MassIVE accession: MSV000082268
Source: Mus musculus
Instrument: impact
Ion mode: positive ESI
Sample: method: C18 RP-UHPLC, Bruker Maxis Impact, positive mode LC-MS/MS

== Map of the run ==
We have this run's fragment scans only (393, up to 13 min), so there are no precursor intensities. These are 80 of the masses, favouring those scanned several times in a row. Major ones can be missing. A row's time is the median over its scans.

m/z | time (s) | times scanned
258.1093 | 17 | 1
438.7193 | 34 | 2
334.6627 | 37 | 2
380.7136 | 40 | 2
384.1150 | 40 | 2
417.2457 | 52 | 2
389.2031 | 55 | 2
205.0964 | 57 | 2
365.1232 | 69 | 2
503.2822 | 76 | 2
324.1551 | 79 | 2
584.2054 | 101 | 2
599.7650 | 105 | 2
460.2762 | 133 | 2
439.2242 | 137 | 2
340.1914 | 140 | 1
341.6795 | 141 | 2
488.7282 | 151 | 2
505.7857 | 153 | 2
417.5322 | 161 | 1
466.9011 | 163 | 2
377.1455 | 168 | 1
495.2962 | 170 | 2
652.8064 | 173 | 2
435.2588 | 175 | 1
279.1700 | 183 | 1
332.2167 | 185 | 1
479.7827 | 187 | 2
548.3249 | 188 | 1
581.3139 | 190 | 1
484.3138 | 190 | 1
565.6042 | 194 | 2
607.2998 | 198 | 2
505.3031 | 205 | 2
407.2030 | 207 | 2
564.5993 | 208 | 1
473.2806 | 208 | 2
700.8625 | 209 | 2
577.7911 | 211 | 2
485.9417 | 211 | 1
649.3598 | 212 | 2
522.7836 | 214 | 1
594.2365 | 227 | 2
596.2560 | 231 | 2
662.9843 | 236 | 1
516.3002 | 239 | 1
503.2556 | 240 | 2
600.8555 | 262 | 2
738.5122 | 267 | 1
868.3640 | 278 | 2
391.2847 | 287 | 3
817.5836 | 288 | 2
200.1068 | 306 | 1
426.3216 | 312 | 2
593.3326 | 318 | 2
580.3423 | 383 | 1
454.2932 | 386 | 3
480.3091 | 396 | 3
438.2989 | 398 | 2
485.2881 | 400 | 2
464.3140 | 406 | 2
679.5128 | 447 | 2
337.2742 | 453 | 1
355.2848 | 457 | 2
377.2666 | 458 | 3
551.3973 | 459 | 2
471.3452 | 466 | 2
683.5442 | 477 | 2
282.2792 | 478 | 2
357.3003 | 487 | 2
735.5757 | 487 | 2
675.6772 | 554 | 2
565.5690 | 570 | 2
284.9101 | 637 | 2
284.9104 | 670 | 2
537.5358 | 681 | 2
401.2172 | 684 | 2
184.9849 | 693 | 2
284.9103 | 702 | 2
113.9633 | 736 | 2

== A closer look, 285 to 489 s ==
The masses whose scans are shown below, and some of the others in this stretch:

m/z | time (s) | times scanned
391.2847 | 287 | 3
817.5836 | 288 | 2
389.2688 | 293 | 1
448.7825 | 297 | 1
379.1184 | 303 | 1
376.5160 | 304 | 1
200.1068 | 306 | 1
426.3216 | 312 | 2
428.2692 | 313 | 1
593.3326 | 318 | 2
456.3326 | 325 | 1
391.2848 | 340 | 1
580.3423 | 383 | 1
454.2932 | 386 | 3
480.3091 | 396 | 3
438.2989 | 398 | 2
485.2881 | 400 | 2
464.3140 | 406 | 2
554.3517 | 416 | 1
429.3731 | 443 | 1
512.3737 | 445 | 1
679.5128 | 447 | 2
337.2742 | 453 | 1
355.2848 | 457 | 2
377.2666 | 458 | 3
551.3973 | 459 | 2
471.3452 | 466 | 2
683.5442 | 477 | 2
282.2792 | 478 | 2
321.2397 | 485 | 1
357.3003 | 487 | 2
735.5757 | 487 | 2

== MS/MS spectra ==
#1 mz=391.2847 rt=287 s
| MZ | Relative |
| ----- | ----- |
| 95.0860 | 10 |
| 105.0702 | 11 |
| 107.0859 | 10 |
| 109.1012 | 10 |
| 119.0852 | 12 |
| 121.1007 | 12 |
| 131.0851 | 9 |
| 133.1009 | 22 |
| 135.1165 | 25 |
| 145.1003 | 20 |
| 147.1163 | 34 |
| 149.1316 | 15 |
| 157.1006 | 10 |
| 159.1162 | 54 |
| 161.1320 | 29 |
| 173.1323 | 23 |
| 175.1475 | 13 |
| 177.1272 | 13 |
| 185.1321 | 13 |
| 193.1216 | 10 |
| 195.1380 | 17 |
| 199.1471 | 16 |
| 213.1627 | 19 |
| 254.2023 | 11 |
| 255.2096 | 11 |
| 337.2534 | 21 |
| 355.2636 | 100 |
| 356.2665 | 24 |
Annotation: Ion C24H39O4+, likely [M+H]+ of C24H38O4; structure open. (p = 0.81). Likely class: Steroids and steroid derivatives.
Assigned peaks: 95.0860 C7H11+; 105.0702 C8H9+; 107.0859 C8H11+; 109.1012 C8H13+; 119.0852 C9H11+; 121.1007 C9H13+; 131.0851 C10H11+; 133.1009 C10H13+; 135.1165 C10H15+; 145.1003 C11H13+; 147.1163 C11H15+; 149.1316 C11H17+; 157.1006 C12H13+; 159.1162 C12H15+; 161.1320 C12H17+; 173.1323 C13H17+; 175.1475 C13H19+; 177.1272 C12H17O+; 185.1321 C14H17+; 193.1216 C12H17O2+; 195.1380 C12H19O2+; 199.1471 C15H19+; 213.1627 C16H21+; 254.2023 C19H26+•; 255.2096 C19H27+; 355.2636 C24H35O2+ loss of 2 H2O
Structure candidates, most likely first: CC(CCC(=O)O)C1CCC2C3CC(=O)C4CC(O)CCC4(C)C3CCC12C as [M+H]+ 16%; 3beta,7beta-Dihydroxychol-5-en-24-oic Acid, CC(CCC(=O)O)C1CCC2C3C(O)C=C4CC(O)CCC4(C)C3CCC12C as [M+H]+ 6%; Muricholic acid, CC(CCC(=O)O)C1CCC2C3C(O)C(O)C4CC(O)CCC4(C)C3CCC12C as [M+H-H2O]+ 4%; 12alpha-hydroxy-3-oxo-5beta-cholan-24-oate, CC(CCC(=O)O)C1CCC2C3CCC4CC(=O)CCC4(C)C3CC(O)C12C as [M+H]+ 4%; not listed 70%

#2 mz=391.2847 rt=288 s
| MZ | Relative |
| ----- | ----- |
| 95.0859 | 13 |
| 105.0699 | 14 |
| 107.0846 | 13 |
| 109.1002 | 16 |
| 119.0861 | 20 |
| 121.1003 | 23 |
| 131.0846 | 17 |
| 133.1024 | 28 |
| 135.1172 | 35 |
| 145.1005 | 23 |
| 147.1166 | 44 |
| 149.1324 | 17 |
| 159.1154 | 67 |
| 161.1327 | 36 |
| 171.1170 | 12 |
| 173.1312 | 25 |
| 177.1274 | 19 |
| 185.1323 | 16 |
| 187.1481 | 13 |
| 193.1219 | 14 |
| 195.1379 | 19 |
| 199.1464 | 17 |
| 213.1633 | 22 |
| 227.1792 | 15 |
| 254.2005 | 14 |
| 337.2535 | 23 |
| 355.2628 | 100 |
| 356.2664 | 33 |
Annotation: Ion C24H39O4+, likely [M+H]+ of C24H38O4; structure open. (p = 0.81). Likely class: Steroids and steroid derivatives.
Assigned peaks: 95.0859 C7H11+; 105.0699 C8H9+; 107.0846 C8H11+; 109.1002 C8H13+; 119.0861 C9H11+; 121.1003 C9H13+; 131.0846 C10H11+; 135.1172 C10H15+; 145.1005 C11H13+; 147.1166 C11H15+; 149.1324 C11H17+; 159.1154 C12H15+; 161.1327 C12H17+; 171.1170 C13H15+; 173.1312 C13H17+; 177.1274 C12H17O+; 185.1323 C14H17+; 187.1481 C14H19+; 193.1219 C12H17O2+; 195.1379 C12H19O2+; 213.1633 C16H21+; 227.1792 C17H23+; 355.2628 C24H35O2+ loss of 2 H2O
Structure candidates, most likely first: CC(CCC(=O)O)C1CCC2C3CC(=O)C4CC(O)CCC4(C)C3CCC12C as [M+H]+ 16%; 3beta,7beta-Dihydroxychol-5-en-24-oic Acid, CC(CCC(=O)O)C1CCC2C3C(O)C=C4CC(O)CCC4(C)C3CCC12C as [M+H]+ 6%; Muricholic acid, CC(CCC(=O)O)C1CCC2C3C(O)C(O)C4CC(O)CCC4(C)C3CCC12C as [M+H-H2O]+ 4%; 12alpha-hydroxy-3-oxo-5beta-cholan-24-oate, CC(CCC(=O)O)C1CCC2C3CCC4CC(=O)CCC4(C)C3CC(O)C12C as [M+H]+ 4%; not listed 70%

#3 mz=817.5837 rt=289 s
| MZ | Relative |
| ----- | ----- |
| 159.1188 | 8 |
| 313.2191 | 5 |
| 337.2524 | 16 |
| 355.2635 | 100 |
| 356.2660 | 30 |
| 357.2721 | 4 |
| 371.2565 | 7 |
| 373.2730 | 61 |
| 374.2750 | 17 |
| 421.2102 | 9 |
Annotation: Composition C48H81O10+; not identified further. (p = 1.00).
Assigned peaks: 337.2524 C24H33O+; 355.2635 C24H35O2+; 371.2565 C24H35O3+; 373.2730 C24H37O3+

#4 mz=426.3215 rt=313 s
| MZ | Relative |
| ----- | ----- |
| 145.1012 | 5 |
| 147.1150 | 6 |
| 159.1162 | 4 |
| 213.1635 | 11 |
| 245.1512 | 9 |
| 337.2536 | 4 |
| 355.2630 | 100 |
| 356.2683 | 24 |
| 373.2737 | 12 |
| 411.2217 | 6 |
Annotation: [M+NH4]+ of C24H40O5: cholic acid, CC(CCC(=O)O)C1CCC2C3C(O)CC4CC(O)CCC4(C)C3CC(O)C12C, or an isomer much like it. (p = 0.98). Likely class: Steroids and steroid derivatives.
Assigned peaks: 145.1012 C11H13+; 159.1162 C12H15+; 213.1635 C16H21+; 355.2630 C24H35O2+; 373.2737 C24H37O3+ loss of 2 H2O + NH3
Structure candidates for C24H40O5 [M+NH4]+, most likely first: cholic acid, CC(CCC(=O)O)C1CCC2C3C(O)CC4CC(O)CCC4(C)C3CC(O)C12C 45%; Muricholic acid, CC(CCC(=O)O)C1CCC2C3C(O)C(O)C4CC(O)CCC4(C)C3CCC12C 10%; CC(CCC(=O)O)C1C(O)CC2C3C(O)CC4CCCCC4(C)C3CC(O)C21C 7%; CC(CCC(=O)O)C1CC(O)C2C3CCC4CC(O)CCC4(C)C3C(O)CC12C 5%; 1,3,12-Trihydroxycholan-24-oic acid, CC(CCC(=O)O)C1CCC2C3CCC4CC(O)CC(O)C4(C)C3CC(O)C12C 4%; not listed 29%

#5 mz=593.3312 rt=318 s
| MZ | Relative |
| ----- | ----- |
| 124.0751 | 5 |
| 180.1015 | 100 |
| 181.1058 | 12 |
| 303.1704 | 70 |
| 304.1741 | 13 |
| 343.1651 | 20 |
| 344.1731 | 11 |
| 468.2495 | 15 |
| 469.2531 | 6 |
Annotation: Ion C33H45N4O6+, likely [M+H]+ of C33H44N4O6; structure open. (p = 0.99). Likely class: Tetrapyrroles and derivatives.
Assigned peaks: 124.0751 C7H10NO+; 180.1015 C10H14NO2+; 303.1704 C17H23N2O3+; 343.1651 C19H23N2O4+; 344.1731 C22H22N3O+
Structure candidates for C33H44N4O6 [M+H]+, most likely first: Urobilinogen, CCC1=C(C)C(Cc2[nH]c(Cc3[nH]c(CC4NC(=O)C(C)=C4CC)c(C)c3CCC(=O)O)c(CCC(=O)O)c2C)NC1=O 47%; CCC1=C(C)C(Cc2[nH]c(Cc3[nH]c(CC4NC(=O)C(CC)=C4C)c(C)c3CCC(=O)O)c(CCC(=O)O)c2C)NC1=O 14%; not listed 39%

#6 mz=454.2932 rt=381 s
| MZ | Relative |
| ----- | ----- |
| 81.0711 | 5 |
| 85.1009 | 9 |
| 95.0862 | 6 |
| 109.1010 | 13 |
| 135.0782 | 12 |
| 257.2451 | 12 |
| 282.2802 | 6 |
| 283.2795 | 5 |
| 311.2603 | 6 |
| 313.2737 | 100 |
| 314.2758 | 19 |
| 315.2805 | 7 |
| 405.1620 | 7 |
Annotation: [M+H]+ of LPE 16:0, C21H44NO7P (rule-based lipid annotation). The spectrum gives chain length, not branching or attachment site.
Assigned peaks: 85.1009 C6H13+; 95.0862 C7H11+; 109.1010 C8H13+; 313.2737 C19H37O3+

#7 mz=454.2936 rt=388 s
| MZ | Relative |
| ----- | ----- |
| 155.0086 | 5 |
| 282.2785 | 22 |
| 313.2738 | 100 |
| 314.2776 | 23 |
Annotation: lysophosphatidylethanolamine; LPE 16:0; C21H44NO7P; [M+H]+.
Assigned peaks: 282.2785 C18H36NO+; 313.2738 C19H37O3+

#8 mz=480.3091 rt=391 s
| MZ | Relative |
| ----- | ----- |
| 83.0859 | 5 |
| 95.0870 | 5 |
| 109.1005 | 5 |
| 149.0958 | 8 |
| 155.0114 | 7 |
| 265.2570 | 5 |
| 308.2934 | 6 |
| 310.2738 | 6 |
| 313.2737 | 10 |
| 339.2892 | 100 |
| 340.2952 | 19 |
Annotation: LPE 18:1, C23H46NO7P, [M+H]+; lysophosphatidylethanolamine by its class-specific fragments. The chain is known only by its carbons and double bonds.
Assigned peaks: 83.0859 C6H11+; 109.1005 C8H13+; 149.0958 C10H13O+; 308.2934 C20H38NO+; 310.2738 C19H36NO2+; 313.2737 C19H37O3+; 339.2892 C21H39O3+

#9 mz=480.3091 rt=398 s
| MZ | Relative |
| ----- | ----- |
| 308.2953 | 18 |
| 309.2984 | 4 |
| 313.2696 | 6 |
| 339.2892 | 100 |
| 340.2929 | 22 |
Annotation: lysophosphatidylethanolamine; LPE 18:1; C23H46NO7P; [M+H]+.
Assigned peaks: 308.2953 C20H38NO+; 339.2892 C21H39O3+

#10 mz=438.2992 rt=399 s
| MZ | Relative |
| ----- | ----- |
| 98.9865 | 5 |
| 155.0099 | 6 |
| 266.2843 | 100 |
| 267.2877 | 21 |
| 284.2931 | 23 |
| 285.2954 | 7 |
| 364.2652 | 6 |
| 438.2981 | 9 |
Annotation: [M+H]+ of C21H44NO6P. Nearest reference: LPE O-16:1; the fit is partial.
Assigned peaks: 155.0099 C3H8O5P+; 266.2843 C18H36N+; 284.2931 C18H38NO+; 438.2981 C21H45NO6P+ (precursor)

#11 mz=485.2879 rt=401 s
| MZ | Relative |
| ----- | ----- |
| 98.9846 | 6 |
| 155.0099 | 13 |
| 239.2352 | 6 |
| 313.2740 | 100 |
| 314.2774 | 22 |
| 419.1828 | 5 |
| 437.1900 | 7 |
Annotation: LPG 16:0, C22H45O9P, [M+H]+ (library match). Branching and the place of the chain on the backbone are not determined.
Assigned peaks: 155.0099 C3H8O5P+; 239.2352 C16H31O+; 313.2740 C19H37O3+

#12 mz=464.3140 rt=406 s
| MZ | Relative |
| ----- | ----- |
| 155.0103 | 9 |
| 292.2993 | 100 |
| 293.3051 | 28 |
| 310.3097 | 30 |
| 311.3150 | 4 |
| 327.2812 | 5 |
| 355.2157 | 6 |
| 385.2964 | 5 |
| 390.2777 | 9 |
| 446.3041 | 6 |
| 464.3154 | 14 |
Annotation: Ion C23H47NO6P+, likely [M+H]+ of C23H46NO6P; structure open. (p = 0.99). Likely class: Glycerophospholipids.
Assigned peaks: 155.0103 C3H8O5P+; 292.2993 C20H38N+; 310.3097 C20H40NO+; 464.3154 C23H47NO6P+ (precursor)
Structure candidates for C23H46NO6P [M+H]+, most likely first: CCCCCC=CCC=CCCCCCCCCNCCOP(=O)(O)OCC(O)CO (in silico) 14%; not listed 86%

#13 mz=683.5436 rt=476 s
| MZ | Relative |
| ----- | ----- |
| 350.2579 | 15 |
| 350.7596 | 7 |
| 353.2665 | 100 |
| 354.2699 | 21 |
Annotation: Composition C38H76NaO8+; not identified further. (p = 0.99)

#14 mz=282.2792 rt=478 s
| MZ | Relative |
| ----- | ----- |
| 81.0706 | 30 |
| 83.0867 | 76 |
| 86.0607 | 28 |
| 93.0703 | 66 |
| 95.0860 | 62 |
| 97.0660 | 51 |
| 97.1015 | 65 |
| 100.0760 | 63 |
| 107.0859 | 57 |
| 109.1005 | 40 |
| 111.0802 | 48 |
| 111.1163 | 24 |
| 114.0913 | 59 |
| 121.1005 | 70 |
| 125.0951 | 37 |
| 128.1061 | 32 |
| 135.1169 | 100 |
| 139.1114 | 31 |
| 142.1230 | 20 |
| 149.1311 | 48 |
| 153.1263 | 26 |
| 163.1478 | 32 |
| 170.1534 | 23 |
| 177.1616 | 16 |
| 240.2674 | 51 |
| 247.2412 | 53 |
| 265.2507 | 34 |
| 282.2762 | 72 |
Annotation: FA 18:1 amide, C18H35NO, [M+H]+ (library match). Belongs to fatty acid amide.
Assigned peaks: 86.0607 C4H8NO+; 93.0703 C7H9+; 95.0860 C7H11+; 97.1015 C7H13+; 100.0760 C5H10NO+; 107.0859 C8H11+; 109.1005 C8H13+; 111.1163 C8H15+; 114.0913 C6H12NO+; 121.1005 C9H13+; 125.0951 C8H13O+; 128.1061 C7H14NO+; 135.1169 C10H15+; 139.1114 C9H15O+; 142.1230 C8H16NO+; 149.1311 C11H17+; 153.1263 C10H17O+; 240.2674 C16H34N+ loss of C2H2O; 247.2412 C18H31+ loss of H2O + NH3; 265.2507 C18H33O+ loss of NH3; 282.2762 C18H36NO+ (precursor)

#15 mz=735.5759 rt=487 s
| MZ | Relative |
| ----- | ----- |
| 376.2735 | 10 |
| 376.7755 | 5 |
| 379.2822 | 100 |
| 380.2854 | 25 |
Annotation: Composition C42H80NaO8+; not identified further. (p = 0.95) Likely class: Glycerolipids.

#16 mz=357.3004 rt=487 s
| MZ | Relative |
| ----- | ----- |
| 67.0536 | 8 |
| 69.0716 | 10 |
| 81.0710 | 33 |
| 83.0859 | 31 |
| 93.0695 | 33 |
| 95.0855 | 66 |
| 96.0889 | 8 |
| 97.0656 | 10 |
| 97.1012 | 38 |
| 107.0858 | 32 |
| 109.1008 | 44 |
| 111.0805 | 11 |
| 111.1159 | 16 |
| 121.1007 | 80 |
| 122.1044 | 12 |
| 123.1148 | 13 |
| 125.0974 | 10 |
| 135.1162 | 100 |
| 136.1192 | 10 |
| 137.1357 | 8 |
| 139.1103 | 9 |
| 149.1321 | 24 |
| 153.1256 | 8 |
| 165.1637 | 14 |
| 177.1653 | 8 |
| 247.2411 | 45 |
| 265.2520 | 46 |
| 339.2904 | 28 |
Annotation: [M+H]+ of MG 18:1, C21H40O4; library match, given at the level the spectrum supports.
Assigned peaks: 83.0859 C6H11+; 93.0695 C7H9+; 95.0855 C7H11+; 97.1012 C7H13+; 107.0858 C8H11+; 109.1008 C8H13+; 111.0805 C7H11O+; 111.1159 C8H15+; 121.1007 C9H13+; 135.1162 C10H15+; 139.1103 C9H15O+; 149.1321 C11H17+; 165.1637 C12H21+; 247.2411 C18H31+; 265.2520 C18H33O+ loss of C3H8O3

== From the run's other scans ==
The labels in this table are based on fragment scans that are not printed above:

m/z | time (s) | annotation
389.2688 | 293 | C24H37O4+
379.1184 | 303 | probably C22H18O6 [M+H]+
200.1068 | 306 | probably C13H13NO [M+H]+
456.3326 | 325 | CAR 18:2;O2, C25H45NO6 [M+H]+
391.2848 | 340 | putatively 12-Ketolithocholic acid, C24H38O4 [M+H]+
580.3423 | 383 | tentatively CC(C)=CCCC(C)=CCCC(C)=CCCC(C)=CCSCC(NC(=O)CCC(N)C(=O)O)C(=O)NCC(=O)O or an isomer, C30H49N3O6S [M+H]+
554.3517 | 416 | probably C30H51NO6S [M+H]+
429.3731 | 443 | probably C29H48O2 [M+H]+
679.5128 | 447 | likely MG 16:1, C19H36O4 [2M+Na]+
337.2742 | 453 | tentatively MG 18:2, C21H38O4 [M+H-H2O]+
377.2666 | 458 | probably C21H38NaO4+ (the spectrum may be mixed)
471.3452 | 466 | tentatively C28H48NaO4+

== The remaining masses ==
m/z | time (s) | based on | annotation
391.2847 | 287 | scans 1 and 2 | probably C24H38O4 [M+H]+
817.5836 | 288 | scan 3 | C48H81O10+
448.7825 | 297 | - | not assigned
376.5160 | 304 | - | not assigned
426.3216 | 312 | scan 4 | cholic acid or an isomer, C24H40O5 [M+NH4]+
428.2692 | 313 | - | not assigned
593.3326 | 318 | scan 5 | probably C33H44N4O6 [M+H]+
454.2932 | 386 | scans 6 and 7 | LPE 16:0, C21H44NO7P [M+H]+
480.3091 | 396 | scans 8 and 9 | LPE 18:1, C23H46NO7P [M+H]+
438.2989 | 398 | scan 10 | tentatively LPE O-16:1 or an isomer, C21H44NO6P [M+H]+
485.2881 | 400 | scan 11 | putatively LPG 16:0, C22H45O9P [M+H]+
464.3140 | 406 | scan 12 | probably C23H46NO6P [M+H]+
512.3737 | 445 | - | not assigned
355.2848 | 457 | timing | probably [M+H]+ of the molecule that gives 337.2742 (tentatively MG 18:2)
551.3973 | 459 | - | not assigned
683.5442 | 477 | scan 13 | C38H76NaO8+
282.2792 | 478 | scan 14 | putatively FA 18:1 amide, C18H35NO [M+H]+, usually a lab contaminant
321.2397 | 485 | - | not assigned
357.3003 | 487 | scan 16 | putatively MG 18:1, C21H40O4 [M+H]+
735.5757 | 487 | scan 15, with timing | probably [2M+Na]+ of the molecule that gives 357.3003 (putatively MG 18:1)

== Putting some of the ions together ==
- At 453 s, 2 masses probably come from one molecule, tentatively MG 18:2 (C21H38O4): 337.2742 [M+H-H2O]+ and 355.2848 [M+H]+.
- At 487 s, 2 masses probably come from one molecule, putatively MG 18:1 (C21H40O4): 357.3003 [M+H]+ and 735.5757 [2M+Na]+.